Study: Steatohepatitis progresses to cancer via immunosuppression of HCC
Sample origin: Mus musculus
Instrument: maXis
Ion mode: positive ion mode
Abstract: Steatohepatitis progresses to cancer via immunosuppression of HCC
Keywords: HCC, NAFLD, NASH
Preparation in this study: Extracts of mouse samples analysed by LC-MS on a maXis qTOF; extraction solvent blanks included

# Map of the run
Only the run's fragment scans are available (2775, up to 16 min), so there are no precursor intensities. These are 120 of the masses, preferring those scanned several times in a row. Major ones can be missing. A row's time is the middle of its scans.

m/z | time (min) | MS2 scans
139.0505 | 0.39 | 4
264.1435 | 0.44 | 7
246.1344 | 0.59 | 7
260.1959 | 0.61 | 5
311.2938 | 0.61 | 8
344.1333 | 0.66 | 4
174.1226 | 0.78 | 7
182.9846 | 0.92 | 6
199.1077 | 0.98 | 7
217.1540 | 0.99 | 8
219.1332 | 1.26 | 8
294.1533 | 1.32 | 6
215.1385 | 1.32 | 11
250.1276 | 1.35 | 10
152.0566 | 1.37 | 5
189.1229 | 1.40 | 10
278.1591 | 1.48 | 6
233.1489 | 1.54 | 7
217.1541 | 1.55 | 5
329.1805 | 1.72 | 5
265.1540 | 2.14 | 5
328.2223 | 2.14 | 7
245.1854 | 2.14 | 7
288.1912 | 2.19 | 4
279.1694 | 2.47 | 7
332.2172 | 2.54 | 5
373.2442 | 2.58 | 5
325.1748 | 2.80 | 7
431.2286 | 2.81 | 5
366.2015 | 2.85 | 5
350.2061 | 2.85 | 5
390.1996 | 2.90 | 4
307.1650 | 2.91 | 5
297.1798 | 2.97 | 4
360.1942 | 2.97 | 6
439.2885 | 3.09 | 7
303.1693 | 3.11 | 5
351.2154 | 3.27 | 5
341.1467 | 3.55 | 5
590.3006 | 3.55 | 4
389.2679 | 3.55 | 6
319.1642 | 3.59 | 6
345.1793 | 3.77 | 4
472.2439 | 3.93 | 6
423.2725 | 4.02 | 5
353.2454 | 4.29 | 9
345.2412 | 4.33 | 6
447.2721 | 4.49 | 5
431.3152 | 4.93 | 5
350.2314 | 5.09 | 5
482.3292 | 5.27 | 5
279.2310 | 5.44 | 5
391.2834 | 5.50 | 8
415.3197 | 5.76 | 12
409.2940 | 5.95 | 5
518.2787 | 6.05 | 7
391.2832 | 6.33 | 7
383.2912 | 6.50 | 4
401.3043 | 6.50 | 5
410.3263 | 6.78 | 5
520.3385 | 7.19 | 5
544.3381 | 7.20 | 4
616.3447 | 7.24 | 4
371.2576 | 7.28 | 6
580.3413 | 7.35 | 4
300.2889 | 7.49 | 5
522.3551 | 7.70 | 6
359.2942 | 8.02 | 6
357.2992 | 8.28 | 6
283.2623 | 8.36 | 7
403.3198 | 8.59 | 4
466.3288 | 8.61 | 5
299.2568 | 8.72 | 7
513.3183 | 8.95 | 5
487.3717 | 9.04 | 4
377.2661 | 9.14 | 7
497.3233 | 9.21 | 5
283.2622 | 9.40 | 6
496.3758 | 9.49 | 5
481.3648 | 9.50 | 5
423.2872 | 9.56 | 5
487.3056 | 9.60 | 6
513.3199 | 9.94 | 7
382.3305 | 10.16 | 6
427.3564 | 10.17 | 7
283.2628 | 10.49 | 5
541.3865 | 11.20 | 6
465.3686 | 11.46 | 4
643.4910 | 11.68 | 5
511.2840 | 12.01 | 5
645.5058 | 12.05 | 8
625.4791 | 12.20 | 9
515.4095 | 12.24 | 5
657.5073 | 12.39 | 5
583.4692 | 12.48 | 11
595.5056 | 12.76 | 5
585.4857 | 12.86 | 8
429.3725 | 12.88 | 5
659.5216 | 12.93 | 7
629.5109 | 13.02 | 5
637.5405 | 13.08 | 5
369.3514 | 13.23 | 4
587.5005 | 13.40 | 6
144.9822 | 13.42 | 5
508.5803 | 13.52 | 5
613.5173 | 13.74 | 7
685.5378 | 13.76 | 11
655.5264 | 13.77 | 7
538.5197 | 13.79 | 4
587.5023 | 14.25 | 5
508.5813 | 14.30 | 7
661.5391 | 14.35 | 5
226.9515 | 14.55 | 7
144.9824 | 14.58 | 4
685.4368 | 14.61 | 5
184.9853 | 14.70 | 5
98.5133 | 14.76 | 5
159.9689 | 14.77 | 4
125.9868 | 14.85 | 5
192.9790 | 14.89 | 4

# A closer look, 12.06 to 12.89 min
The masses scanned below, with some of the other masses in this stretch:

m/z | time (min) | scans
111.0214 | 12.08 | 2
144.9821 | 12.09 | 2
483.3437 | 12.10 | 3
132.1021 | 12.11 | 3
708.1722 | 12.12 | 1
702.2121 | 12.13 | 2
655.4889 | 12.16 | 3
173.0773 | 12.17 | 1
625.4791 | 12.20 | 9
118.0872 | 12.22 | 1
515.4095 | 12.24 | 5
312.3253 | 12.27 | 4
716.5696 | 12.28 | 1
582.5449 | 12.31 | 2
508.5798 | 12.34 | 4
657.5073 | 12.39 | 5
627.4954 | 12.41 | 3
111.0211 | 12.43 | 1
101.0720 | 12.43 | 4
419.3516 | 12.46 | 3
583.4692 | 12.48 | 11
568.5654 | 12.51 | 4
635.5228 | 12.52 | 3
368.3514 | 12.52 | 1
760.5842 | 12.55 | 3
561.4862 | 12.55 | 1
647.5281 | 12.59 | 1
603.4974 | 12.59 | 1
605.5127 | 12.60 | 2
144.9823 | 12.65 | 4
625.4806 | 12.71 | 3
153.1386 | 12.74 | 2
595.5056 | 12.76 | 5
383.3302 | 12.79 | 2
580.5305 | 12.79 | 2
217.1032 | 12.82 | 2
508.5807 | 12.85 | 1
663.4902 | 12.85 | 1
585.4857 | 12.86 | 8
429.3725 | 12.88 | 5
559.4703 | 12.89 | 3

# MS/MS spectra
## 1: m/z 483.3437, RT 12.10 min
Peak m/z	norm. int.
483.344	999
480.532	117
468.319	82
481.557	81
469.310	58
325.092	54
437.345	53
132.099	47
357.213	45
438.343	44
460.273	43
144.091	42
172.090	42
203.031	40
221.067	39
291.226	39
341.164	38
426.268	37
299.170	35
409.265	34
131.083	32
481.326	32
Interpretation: Tentative composition C31H47O4+. This scan alone may not settle the call.

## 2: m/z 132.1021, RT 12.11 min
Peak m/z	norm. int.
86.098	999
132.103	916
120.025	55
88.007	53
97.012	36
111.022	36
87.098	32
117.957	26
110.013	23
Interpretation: Ion formula C6H14NO2+; adduct and structure open. This scan alone may not settle the call.

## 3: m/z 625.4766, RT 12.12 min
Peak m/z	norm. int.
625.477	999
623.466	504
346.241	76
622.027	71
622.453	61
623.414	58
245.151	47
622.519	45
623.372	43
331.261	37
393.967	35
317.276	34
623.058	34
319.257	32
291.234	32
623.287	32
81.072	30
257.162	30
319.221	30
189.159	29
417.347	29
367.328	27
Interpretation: Tentative composition C38H66NaO5+. This ion alone may not settle the call.

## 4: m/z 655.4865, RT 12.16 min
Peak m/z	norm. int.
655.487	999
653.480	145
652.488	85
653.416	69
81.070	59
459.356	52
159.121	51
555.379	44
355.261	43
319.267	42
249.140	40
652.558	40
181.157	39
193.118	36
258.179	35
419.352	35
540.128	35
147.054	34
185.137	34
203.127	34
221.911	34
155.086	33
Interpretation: Fragments with one fitting formula: 155.086 C12H11+, 81.070 C6H9+.

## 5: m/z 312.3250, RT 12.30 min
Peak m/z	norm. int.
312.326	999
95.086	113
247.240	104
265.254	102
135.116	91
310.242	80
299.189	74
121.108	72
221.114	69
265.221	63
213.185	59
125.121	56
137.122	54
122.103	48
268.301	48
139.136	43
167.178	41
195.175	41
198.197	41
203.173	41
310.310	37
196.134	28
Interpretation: Tentative composition C20H42NO+. This scan alone may not settle the call.

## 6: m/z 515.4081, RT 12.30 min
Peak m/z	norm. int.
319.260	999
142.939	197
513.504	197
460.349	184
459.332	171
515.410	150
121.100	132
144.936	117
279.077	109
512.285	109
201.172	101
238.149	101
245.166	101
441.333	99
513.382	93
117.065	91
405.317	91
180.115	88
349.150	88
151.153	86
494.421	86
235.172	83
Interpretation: Tentative composition C33H55O4+. This scan alone may not settle the call.

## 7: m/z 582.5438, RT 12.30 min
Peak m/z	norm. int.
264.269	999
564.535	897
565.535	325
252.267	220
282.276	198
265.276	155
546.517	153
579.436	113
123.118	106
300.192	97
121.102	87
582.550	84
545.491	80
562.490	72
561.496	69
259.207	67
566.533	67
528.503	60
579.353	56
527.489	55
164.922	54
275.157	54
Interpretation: Tentatively the lipid Cer 36:1;O3 (C36H71NO4, [M+H]+). This scan alone may not settle the call. Estimated probability 0.54.
Peak formulas, by exact mass: 582.550 C36H72NO4+ precursor; 564.535 C36H70NO3+ (H2O lost); 264.269 C18H34N+; 259.207 C18H27O+; 121.102 C9H13+

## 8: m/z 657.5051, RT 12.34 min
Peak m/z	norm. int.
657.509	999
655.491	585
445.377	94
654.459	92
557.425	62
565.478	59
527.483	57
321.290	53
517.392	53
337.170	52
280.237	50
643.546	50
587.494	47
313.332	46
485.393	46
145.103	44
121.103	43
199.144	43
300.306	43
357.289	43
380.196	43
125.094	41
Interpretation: Tentative composition C39H70NaO6+. This ion alone may not settle the call.

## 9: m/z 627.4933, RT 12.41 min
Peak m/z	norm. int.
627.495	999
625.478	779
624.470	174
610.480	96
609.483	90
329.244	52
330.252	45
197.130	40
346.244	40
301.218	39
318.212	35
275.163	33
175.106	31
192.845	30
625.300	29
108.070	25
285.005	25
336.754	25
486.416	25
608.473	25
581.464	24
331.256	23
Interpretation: Tentative composition C40H67O5+. This scan alone may not settle the call.

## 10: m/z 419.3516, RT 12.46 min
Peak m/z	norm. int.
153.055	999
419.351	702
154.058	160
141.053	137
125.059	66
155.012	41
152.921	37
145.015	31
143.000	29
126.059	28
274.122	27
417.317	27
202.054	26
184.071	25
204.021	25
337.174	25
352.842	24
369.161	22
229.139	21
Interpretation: Ion C27H47O3+, likely [M+H]+ of C27H46O3; structure open. This scan alone may not settle the call. Estimated probability 0.76.
Peak formulas, by exact mass: 419.351 C27H47O3+ precursor; 153.055 C8H9O3+; 125.059 C7H9O2+

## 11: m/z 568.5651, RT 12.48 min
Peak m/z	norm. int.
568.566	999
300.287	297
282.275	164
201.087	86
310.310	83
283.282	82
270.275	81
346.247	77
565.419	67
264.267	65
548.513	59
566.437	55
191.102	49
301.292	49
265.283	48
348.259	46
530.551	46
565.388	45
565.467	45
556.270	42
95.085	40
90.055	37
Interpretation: Tentative composition C36H74NO3+.

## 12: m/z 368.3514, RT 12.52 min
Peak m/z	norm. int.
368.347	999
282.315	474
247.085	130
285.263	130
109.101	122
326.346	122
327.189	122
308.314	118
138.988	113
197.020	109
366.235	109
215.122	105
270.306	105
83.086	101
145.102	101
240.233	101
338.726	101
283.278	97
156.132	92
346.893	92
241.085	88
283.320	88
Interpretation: Fragments with one fitting formula: 109.101 C8H13+, 83.086 C6H11+.

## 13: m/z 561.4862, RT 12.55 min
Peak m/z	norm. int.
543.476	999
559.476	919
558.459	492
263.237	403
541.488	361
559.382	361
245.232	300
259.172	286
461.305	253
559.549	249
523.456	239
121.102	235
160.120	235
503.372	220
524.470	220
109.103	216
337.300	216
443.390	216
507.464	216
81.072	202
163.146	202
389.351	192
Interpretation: Ion formula C36H65O4+; adduct and structure open.

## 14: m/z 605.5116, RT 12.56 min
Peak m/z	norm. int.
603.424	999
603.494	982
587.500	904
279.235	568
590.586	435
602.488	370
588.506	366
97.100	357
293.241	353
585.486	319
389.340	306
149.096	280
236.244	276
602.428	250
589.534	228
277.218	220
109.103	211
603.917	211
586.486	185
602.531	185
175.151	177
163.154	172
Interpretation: Tentative composition C38H69O5+.

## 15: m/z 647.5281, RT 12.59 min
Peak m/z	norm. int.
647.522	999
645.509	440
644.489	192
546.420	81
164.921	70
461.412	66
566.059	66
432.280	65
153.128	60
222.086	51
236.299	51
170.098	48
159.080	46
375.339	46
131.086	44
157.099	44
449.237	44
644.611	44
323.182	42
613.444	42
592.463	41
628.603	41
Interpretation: Fragments with one fitting formula: 170.098 C12H12N+, 153.128 C10H17O+, 131.086 C10H11+.

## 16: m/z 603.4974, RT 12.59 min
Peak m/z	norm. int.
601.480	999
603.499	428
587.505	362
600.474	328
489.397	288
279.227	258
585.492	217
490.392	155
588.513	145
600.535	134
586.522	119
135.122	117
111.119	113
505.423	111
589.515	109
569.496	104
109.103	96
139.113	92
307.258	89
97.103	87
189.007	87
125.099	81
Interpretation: Ion formula C38H67O5+; adduct and structure open.

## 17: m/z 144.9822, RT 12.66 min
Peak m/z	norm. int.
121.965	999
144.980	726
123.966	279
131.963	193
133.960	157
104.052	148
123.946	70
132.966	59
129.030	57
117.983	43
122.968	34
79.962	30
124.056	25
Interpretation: Reads as inorganic or metal-containing ion. Estimated probability 0.80.

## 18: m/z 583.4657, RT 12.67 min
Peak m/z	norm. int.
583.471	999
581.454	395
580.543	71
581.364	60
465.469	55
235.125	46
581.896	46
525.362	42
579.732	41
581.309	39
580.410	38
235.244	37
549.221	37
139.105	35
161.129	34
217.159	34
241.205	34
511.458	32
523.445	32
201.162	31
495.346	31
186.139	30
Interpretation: Tentative composition C36H64NaO4+. This ion alone may not settle the call.

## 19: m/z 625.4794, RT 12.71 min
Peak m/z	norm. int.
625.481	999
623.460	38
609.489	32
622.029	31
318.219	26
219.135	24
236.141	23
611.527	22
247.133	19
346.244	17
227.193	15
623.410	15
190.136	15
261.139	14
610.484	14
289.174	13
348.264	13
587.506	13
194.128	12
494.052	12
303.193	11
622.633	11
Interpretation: Tentative composition C40H65O5+. This scan alone may not settle the call.

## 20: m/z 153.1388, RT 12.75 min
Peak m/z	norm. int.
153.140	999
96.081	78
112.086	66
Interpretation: Tentative composition C9H17N2+. This scan alone may not settle the call. Estimated probability 0.78.
Peak formulas, by exact mass: 153.140 C9H17N2+ precursor; 96.081 C6H10N+ (C3H7N lost)

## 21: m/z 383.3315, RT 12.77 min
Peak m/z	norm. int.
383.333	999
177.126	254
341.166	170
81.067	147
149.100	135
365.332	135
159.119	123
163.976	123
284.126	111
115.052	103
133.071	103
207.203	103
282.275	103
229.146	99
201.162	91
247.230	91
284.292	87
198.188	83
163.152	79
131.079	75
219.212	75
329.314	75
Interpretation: Tentative composition C27H43O+. This scan alone may not settle the call.

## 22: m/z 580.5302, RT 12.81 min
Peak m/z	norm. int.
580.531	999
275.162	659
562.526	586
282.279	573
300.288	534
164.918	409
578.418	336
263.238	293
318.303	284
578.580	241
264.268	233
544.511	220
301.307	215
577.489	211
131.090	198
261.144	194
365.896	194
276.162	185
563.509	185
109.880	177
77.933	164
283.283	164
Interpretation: Tentative composition C36H70NO4+.

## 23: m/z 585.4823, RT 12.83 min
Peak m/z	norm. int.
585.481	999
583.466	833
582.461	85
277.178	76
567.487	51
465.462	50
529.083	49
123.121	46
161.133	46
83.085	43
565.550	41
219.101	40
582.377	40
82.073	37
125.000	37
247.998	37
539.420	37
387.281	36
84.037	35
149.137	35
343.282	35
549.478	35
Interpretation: Fragments with one fitting formula: 161.133 C12H17+, 83.085 C6H11+.

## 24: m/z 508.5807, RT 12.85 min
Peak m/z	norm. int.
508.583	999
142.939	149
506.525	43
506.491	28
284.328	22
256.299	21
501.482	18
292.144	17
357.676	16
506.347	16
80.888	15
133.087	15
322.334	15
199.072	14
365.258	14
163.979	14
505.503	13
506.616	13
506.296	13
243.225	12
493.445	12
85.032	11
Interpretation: Tentative composition C35H74N+.

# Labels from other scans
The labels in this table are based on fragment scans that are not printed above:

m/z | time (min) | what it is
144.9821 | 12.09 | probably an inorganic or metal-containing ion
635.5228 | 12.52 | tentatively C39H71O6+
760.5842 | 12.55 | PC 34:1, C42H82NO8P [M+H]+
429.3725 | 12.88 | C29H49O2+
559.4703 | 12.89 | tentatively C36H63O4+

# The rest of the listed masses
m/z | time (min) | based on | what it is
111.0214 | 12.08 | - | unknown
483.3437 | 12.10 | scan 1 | tentatively C31H47O4+
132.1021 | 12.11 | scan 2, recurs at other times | probably C6H14NO2+ (perhaps background, or a peak's tail)
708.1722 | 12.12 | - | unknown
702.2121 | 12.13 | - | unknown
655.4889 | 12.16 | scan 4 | unknown
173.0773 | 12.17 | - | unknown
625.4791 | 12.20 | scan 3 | tentatively C38H66NaO5+
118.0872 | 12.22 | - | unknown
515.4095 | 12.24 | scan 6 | tentatively C33H55O4+
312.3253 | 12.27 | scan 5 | tentatively C20H42NO+
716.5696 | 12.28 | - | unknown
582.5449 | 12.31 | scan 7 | tentatively Cer 36:1;O3, C36H71NO4 [M+H]+
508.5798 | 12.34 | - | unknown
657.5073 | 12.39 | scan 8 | tentatively C39H70NaO6+
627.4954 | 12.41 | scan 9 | tentatively C40H67O5+
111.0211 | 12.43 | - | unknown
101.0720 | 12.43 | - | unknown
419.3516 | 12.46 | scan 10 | probably C27H46O3 [M+H]+
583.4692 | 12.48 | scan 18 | tentatively C36H64NaO4+
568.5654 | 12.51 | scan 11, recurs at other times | tentatively C36H74NO3+ (perhaps background, or a peak's tail)
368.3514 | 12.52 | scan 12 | unknown
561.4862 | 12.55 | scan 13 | probably C36H65O4+
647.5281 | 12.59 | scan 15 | unknown
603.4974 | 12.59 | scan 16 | probably C38H67O5+
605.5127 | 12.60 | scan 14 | tentatively C38H69O5+
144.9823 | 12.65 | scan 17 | probably an inorganic or metal-containing ion
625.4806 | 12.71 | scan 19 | tentatively C40H65O5+
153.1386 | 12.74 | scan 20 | tentatively C9H17N2+
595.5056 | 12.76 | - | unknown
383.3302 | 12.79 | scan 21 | tentatively C27H43O+
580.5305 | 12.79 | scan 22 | tentatively C36H70NO4+
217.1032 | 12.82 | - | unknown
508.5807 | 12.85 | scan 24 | tentatively C35H74N+
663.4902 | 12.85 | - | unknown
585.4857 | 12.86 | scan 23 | unknown